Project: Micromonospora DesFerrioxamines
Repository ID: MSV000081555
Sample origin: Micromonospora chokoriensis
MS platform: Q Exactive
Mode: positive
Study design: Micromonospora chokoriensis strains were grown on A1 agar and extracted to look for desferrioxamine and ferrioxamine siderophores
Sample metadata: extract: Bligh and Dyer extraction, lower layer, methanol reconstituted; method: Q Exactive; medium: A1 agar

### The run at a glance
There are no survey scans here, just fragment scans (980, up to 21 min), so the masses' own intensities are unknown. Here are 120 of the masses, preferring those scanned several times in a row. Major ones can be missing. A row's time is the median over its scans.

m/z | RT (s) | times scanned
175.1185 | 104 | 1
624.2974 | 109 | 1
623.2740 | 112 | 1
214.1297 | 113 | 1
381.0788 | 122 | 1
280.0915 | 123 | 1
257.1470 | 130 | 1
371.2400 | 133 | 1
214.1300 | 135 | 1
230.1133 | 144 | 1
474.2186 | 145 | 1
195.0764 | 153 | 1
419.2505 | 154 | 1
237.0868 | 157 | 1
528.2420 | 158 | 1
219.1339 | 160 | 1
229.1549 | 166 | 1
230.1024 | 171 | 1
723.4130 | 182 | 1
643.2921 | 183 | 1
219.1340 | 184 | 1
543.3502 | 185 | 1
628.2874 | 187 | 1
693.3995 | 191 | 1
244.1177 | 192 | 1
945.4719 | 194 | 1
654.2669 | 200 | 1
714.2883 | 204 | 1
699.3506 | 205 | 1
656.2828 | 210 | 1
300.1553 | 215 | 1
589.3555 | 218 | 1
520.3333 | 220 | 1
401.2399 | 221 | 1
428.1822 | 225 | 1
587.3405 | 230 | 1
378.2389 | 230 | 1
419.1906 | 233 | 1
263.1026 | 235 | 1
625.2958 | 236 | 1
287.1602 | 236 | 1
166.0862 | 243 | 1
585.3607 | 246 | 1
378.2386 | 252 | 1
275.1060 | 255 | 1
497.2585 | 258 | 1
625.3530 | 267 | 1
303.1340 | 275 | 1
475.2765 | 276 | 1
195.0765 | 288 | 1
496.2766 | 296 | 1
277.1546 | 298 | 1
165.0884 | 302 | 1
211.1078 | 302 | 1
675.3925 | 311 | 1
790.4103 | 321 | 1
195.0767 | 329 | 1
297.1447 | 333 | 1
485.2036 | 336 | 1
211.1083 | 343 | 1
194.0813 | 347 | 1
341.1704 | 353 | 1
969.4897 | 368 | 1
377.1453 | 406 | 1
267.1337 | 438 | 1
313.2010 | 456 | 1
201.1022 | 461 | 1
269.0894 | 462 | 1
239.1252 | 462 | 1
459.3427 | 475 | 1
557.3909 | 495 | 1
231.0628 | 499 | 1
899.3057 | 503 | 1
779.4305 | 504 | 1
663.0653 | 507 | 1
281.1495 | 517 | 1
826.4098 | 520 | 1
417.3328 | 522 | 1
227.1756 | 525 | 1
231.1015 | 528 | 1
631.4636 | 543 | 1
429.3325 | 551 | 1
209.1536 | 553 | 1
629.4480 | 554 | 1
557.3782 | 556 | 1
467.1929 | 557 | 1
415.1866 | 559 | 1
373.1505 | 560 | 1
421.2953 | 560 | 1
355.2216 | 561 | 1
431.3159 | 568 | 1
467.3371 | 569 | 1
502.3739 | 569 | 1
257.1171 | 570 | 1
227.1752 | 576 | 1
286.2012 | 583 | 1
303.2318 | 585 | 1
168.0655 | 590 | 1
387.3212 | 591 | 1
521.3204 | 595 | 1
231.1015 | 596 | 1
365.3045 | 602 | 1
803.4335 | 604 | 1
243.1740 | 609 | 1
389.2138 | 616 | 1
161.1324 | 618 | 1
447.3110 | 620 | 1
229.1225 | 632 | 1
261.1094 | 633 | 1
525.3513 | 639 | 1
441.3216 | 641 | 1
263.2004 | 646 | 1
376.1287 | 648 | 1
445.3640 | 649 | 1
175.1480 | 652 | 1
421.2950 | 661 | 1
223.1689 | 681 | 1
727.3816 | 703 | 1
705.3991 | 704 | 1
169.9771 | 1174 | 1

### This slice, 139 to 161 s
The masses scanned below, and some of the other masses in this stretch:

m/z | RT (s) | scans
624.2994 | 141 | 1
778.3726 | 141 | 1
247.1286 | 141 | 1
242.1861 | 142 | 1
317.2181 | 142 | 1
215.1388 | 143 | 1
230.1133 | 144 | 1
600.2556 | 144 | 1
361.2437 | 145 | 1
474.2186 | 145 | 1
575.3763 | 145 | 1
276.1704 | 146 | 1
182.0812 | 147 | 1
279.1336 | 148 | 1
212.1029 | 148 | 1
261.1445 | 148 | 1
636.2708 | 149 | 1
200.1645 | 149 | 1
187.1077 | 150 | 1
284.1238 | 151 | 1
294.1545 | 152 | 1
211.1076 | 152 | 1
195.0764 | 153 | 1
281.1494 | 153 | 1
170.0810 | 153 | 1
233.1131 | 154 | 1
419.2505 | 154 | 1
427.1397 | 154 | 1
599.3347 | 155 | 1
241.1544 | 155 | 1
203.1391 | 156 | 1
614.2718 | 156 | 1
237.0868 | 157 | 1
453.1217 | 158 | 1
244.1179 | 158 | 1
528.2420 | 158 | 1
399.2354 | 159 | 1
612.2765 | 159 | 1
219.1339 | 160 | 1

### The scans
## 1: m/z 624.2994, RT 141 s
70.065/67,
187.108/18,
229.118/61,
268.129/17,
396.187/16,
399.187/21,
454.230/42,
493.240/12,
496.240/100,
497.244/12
Ion formula probably C27H42N7O10+. The call may need more than this one scan.

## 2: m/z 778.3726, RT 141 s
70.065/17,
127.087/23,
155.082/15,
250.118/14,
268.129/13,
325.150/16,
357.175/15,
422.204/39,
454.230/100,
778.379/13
Fragments: 357.175 C14H29O10+, 155.082 C7H11N2O2+, 127.087 C6H11N2O+, 70.065 C4H8N+. C34H52N9O12+; most likely C34H51N9O12 as [M+H]+. No structure assigned.
Ranked candidates for C34H51N9O12 [M+H]+:
- CC(NC(=O)C1CCCN1C(=O)CNC(=O)C1CC(O)CN1C(=O)C1CCCN1C(=O)CNC(=O)C1CC(O)CN1C(=O)C1CCCN1C(=O)CN)C(=O)O (in silico), p=0.12
- other, p=0.88

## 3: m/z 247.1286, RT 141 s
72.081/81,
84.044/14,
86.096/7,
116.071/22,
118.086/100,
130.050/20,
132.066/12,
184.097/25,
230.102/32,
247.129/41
[M+H]+ of C10H18N2O5; best candidate, uncertain: gamma-glutamylvaline, CC(C)C(NC(=O)CCC(N)C(=O)O)C(=O)O. Class: Carboxylic acids and derivatives.
Ranked candidates for C10H18N2O5 [M+H]+:
- gamma-glutamylvaline, CC(C)C(NC(=O)CCC(N)C(=O)O)C(=O)O, p=0.68
- 2-amino-5-[[(1S)-1-carboxybutyl]amino]-5-oxopentanoic acid, CCCC(NC(=O)CCC(N)C(=O)O)C(=O)O, p=0.04
- other, p=0.28

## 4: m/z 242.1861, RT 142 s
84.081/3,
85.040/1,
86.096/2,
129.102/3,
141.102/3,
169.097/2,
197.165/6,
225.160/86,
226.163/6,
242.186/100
C12H24N3O2+; most likely C12H23N3O2 as [M+H]+. No structure assigned.
Ranked candidates for C12H23N3O2 [M+H]+:
- 3-(4-aminobutyl)-6-(2-methylpropyl)piperazine-2,5-dione, CC(C)CC1NC(=O)C(CCCCN)NC1=O, p=0.40
- 3-(4-aminobutyl)-6-[(2S)-butan-2-yl]piperazine-2,5-dione, CCC(C)C1NC(=O)C(CCCCN)NC1=O (in silico), p=0.10
- other, p=0.50

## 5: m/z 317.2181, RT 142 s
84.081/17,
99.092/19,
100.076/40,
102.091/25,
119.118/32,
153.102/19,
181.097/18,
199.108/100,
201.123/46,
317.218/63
Fragments: 201.123 C9H17N2O3+, 199.108 C9H15N2O3+, 153.102 C8H13N2O+, 119.118 C5H15N2O+, 102.091 C5H12NO+, 100.076 C5H10NO+. C14H29N4O4+; most likely C14H28N4O4 as [M+H]+. No structure assigned.
Ranked candidates for C14H28N4O4 [M+H]+:
- NCCCCCN(O)C(=O)CCC(=O)NCCCCC=NO (in silico), p=0.22
- other, p=0.78

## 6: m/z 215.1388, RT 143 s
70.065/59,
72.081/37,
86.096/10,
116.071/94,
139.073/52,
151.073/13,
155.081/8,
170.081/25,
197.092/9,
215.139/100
The ion is C10H19N2O3+. Class: Carboxylic acids and derivatives. May be an in-source fragment.

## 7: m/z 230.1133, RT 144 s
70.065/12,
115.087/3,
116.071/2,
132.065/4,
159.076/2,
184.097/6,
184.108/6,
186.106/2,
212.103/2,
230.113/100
C9H16N3O4+; most likely C9H15N3O4 as [M+H]+. No structure assigned.

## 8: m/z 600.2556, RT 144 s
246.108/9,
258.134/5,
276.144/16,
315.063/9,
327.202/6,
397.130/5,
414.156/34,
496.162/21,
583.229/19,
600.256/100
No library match. No formula scored well. Neutral losses: NH3 to 583.229.

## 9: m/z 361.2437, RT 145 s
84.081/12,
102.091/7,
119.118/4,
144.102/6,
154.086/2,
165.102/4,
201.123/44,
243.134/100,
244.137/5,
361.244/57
Likely CC(=O)N(O)CCCCCNC(=O)CCC(=O)N(O)CCCCCN (C16H32N4O5, [M+H]+). Class: Fatty Acyls.
Ranked candidates for C16H32N4O5 [M+H]+:
- CC(=O)N(O)CCCCCNC(=O)CCC(=O)N(O)CCCCCN, p=0.76
- other, p=0.24

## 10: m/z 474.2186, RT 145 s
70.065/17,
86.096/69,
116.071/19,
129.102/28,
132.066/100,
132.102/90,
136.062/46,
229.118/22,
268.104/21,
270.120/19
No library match. No formula scored well. Low-mass fragments fit 136.062 C5H6N5+, 132.102 C6H14NO2+, 132.066 C5H10NO3+, 129.102 C6H13N2O+, 86.096 C5H12N+. Possible markers: 136.062 (protonated adenine), 86.096 (leucine or isoleucine immonium).

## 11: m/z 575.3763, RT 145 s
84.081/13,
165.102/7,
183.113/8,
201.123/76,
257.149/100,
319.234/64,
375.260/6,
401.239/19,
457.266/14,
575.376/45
[M+H]+ of C26H50N6O8; a weak lead is CCC(=O)N(O)CCCCCNC(=O)CCC(=O)N(O)CCCCCNC(=O)CCC(=O)N(O)CCCCCN or something close to it. Class: Fatty Acyls.
Ranked candidates for C26H50N6O8 [M+H]+:
- CCC(=O)N(O)CCCCCNC(=O)CCC(=O)N(O)CCCCCNC(=O)CCC(=O)N(O)CCCCCN, p=0.30
- CC(=O)N(O)CCCCCCNC(=O)CCC(=O)N(O)CCCCCNC(=O)CCC(=O)N(O)CCCCCN (in silico), p=0.04
- other, p=0.66

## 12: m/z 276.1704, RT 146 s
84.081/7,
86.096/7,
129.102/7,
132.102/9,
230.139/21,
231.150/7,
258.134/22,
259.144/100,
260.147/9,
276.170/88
Ion formula probably C15H22N3O2+. The call may need more than this one scan.

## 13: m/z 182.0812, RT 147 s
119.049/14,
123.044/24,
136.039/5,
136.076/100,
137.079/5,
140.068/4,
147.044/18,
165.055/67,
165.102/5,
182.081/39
Fragments: 165.055 C9H9O3+, 136.076 C8H10NO+. Level 2: Tyrosine | C9H11NO3 | [M+H]+ | NC(Cc1ccc(O)cc1)C(=O)O. Class: Carboxylic acids and derivatives.

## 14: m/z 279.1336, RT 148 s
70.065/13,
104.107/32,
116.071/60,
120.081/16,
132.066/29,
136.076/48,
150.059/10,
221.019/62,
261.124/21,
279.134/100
Assigned product ions: 261.124 C14H17N2O3+, 136.076 C8H10NO+, 132.066 C5H10NO3+, 120.081 C8H10N+, 116.071 C5H10NO2+, 104.107 C5H14NO+. Ion formula probably C14H19N2O4+. Class: Carboxylic acids and derivatives.

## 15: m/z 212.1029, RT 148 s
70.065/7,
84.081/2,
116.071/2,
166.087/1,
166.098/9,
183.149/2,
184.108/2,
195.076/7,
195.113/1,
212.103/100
Elutes with scan 7, and together they fit one molecule, C9H15N3O4, as [M+H]+ there and [M+H-H2O]+ here. That would make the ion C9H14N3O3+.

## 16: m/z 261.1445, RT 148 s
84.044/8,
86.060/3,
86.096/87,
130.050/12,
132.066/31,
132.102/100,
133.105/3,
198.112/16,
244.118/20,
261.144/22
[M+H]+ of C11H20N2O5; a weak lead is 2-[[(4S)-4-amino-4-carboxybutanoyl]amino]hexanoic acid, CCCCC(NC(=O)CCC(N)C(=O)O)C(=O)O or something close to it. Class: Carboxylic acids and derivatives.

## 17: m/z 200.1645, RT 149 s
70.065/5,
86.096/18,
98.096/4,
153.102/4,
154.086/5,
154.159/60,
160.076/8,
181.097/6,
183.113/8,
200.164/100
Peaks explained: 154.159 C10H20N+, 98.096 C6H12N+, 86.096 C5H12N+, 70.065 C4H8N+. C11H22NO2+; most likely C11H21NO2 as [M+H]+. No structure assigned. Class: Carboxylic acids and derivatives.

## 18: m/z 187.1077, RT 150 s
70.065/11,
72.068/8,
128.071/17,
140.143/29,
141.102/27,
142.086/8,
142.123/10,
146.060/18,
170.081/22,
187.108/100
C8H15N2O3+; most likely C8H14N2O3 as [M+H]+. No structure assigned.

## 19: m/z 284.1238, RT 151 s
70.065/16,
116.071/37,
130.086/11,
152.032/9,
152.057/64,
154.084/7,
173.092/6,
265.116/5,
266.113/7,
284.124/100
Ion formula probably C12H18N3O5+.

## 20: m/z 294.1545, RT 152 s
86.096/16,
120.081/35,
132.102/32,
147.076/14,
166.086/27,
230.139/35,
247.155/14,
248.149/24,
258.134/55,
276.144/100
Fragment formulas: 276.144 C12H22NO6+, 258.134 C12H20NO5+, 230.139 C11H20NO4+, 166.086 C9H12NO2+, 132.102 C6H14NO2+, 120.081 C8H10N+. C12H24NO7+; most likely C12H23NO7 as [M+H]+. No structure assigned.
Ranked candidates for C12H23NO7 [M+H]+:
- CC(C)CC(NC(C=O)C(O)C(O)C(O)CO)C(=O)O, p=0.30
- CC(C)CC(NCC(=O)C(O)C(O)C(O)CO)C(=O)O, p=0.03
- other, p=0.67

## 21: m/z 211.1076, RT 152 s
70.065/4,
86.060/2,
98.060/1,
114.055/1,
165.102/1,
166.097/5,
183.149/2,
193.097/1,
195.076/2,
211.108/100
Assigned product ions: 195.076 C9H11N2O3+, 86.060 C4H8NO+, 70.065 C4H8N+. Ion formula probably C10H15N2O3+. Class: Carboxylic acids and derivatives.
Ranked candidates for C10H14N2O3 [M+H]+:
- Cyclic-Pro-hyp, O=C1C2CC(O)CN2C(=O)C2CCCN12, p=0.46
- Pelopurin A, O=C1C2CCCN2C(=O)C2(O)CCCN12, p=0.12
- other, p=0.42

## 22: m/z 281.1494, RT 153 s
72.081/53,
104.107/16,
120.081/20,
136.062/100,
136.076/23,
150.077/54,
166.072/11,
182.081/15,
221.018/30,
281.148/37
Ion formula probably C14H21N2O4+. The call may need more than this one scan.

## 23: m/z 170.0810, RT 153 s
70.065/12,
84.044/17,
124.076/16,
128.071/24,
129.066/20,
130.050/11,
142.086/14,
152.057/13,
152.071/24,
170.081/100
Appears at about the same time as scan 18, and the two masses fit one molecule, C8H14N2O3, as [M+H]+ there and [M+H-NH3]+ here. That would make the ion C8H12NO3+.

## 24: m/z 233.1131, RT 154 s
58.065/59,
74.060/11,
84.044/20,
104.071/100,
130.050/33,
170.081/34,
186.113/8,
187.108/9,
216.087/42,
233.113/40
Assigned ions: 104.071 C4H10NO2+, 58.065 C3H8N+. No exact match. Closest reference: gamma-Glutamylleucine, CC(C)CC(NC(=O)CCC(N)C(=O)O)C(=O)O ([M+H]+ 261.1445), shifted by -28.0313 (-C2H4). Ion C9H17N2O5+, neutral C9H16N2O5. The scaffold is a hypothesis.

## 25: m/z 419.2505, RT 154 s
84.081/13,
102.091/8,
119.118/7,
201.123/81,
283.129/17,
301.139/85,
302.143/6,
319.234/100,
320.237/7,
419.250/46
Peaks explained: 319.234 C14H31N4O4+, 301.139 C13H21N2O6+. [M+H]+ of C18H34N4O7; best candidate, uncertain: bisucaberin B, NCCCCCN(O)C(=O)CCC(=O)NCCCCCN(O)C(=O)CCC(=O)O. Class: Fatty Acyls.
Ranked candidates for C18H34N4O7 [M+H]+:
- bisucaberin B, NCCCCCN(O)C(=O)CCC(=O)NCCCCCN(O)C(=O)CCC(=O)O, p=0.60
- other, p=0.40

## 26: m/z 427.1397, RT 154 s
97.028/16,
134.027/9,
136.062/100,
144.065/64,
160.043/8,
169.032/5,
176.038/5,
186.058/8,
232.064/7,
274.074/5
C16H23N6O6S+; most likely C16H22N6O6S as [M+H]+. No structure assigned. Class: 5'-deoxyribonucleosides.
Ranked candidates for C16H22N6O6S [M+H]+:
- CC(=O)NC(CCSCC1OC(n2cnc3c(N)ncnc32)C(O)C1O)C(=O)O (in silico), p=0.21
- other, p=0.79

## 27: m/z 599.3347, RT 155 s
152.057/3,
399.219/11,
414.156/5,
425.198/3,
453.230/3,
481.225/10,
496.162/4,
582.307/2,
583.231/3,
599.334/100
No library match. No formula scored well. Neutral losses: NH3 to 582.307.

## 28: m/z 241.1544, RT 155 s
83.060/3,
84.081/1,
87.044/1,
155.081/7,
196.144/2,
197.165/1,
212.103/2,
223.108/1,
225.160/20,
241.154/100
Ion formula probably C12H21N2O3+.

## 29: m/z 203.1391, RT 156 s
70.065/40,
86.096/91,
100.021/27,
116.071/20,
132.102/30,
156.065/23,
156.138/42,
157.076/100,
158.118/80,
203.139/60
The ion is C9H19N2O3+. Class: Carboxylic acids and derivatives.
Ranked candidates for C9H18N2O3 [M+H]+:
- Ala-Leu, CC(C)CC(NC(=O)C(C)N)C(=O)O, p=0.07
- H-Beta-Ala-Leu-OH, CC(C)CC(NC(=O)CCN)C(=O)O, p=0.05
- 2-(3-aminopropanoylamino)-3-methylpentanoic acid, CCC(C)C(NC(=O)CCN)C(=O)O, p=0.03
- other, p=0.85

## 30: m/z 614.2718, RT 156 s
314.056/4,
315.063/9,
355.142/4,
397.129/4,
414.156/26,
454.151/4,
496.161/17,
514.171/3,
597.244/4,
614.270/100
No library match. Tentative formulas, best first: C31H40N3O10+ 0.26. Neutral losses: NH3 to 597.244.

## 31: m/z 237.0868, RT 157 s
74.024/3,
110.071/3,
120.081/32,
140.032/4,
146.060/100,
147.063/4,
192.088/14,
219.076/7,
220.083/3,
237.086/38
The ion is C11H13N2O4+.

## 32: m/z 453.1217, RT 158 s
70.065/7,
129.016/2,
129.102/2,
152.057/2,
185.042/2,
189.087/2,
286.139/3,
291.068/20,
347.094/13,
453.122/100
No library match. No formula scored well. Neutral losses: C6H10O5 to 291.068. Low-mass fragments fit 129.102 C6H13N2O+, 70.065 C4H8N+. Possible markers: 70.065 (proline immonium).

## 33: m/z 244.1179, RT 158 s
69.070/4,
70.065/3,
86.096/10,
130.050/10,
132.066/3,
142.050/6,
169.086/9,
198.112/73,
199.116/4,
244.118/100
The ion is C11H18NO5+. Class: Carboxylic acids and derivatives.

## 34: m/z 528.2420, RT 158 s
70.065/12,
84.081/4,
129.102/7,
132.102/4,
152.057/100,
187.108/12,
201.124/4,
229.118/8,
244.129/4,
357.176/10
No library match. No formula scored well. Low-mass fragments fit 129.102 C6H13N2O+, 70.065 C4H8N+.

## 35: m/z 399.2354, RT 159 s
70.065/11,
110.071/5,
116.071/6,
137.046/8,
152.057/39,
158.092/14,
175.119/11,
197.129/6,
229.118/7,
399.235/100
[M+H]+ of C17H30N6O5; a weak lead is Pyroglutamylisoleucylarginine, CCC(C)C(NC(=O)C1CCC(=O)N1)C(=O)NC(CCCN=C(N)N)C(=O)O or something close to it.
Ranked candidates for C17H30N6O5 [M+H]+:
- Pyroglutamylisoleucylarginine, CCC(C)C(NC(=O)C1CCC(=O)N1)C(=O)NC(CCCN=C(N)N)C(=O)O, p=0.20
- CC(C)CC(NC(=O)C1CCC(=O)N1)C(=O)NC(CCCN=C(N)N)C(=O)O, p=0.13
- other, p=0.67

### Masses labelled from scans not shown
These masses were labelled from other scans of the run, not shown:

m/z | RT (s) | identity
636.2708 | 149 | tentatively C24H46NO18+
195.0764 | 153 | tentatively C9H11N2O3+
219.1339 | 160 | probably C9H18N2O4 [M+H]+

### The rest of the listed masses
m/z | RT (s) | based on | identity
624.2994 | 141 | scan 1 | tentatively C27H42N7O10+
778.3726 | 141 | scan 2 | probably C34H51N9O12 [M+H]+
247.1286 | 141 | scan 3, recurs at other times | tentatively gamma-glutamylvaline, C10H18N2O5 [M+H]+ (perhaps background, or a peak's tail)
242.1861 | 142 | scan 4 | probably C12H23N3O2 [M+H]+
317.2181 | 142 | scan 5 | probably C14H28N4O4 [M+H]+
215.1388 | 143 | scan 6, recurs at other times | C10H19N2O3+ (perhaps background, or a peak's tail)
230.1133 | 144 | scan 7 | probably C9H15N3O4 [M+H]+
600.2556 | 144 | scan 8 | unassigned
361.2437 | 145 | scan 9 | likely CC(=O)N(O)CCCCCNC(=O)CCC(=O)N(O)CCCCCN, C16H32N4O5 [M+H]+
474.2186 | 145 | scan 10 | unassigned
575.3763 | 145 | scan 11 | tentatively CCC(=O)N(O)CCCCCNC(=O)CCC(=O)N(O)CCCCCNC(=O)CCC(=O)N(O)CCCCCN or an isomer, C26H50N6O8 [M+H]+
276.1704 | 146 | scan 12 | tentatively C15H22N3O2+
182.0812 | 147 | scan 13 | putatively Tyrosine, C9H11NO3 [M+H]+
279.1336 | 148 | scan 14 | tentatively C14H19N2O4+
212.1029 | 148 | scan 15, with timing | probably [M+H-H2O]+ of the molecule that gives 230.1133 (C9H15N3O4)
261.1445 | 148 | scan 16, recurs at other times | tentatively 2-[[(4S)-4-amino-4-carboxybutanoyl]amino]hexanoic acid or an isomer, C11H20N2O5 [M+H]+ (perhaps background, or a peak's tail)
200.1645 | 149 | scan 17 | probably C11H21NO2 [M+H]+
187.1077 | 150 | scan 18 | probably C8H14N2O3 [M+H]+
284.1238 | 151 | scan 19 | tentatively C12H18N3O5+
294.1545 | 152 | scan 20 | probably C12H23NO7 [M+H]+
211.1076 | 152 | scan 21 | tentatively C10H15N2O3+
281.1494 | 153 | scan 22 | tentatively C14H21N2O4+
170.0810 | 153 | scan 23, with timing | probably [M+H-NH3]+ of the molecule that gives 187.1077 (C8H14N2O3)
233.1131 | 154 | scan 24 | probably C9H16N2O5 [M+H]+
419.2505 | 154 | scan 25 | tentatively bisucaberin B, C18H34N4O7 [M+H]+
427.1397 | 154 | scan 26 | probably C16H22N6O6S [M+H]+
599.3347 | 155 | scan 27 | unassigned
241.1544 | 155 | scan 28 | tentatively C12H21N2O3+
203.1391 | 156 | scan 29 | C9H19N2O3+
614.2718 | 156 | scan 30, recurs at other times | unassigned (perhaps background, or a peak's tail)
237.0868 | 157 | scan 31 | C11H13N2O4+
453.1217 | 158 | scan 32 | unassigned
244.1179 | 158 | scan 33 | C11H18NO5+
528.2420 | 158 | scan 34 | unassigned
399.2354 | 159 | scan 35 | tentatively Pyroglutamylisoleucylarginine or an isomer, C17H30N6O5 [M+H]+
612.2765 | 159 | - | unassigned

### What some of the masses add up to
- At 144 s, 2 masses probably come from one molecule, C9H15N3O4: 230.1133 [M+H]+ and 212.1029 [M+H-H2O]+.
- At 150 s, 2 masses probably come from one molecule, C8H14N2O3: 187.1077 [M+H]+ and 170.0810 [M+H-NH3]+.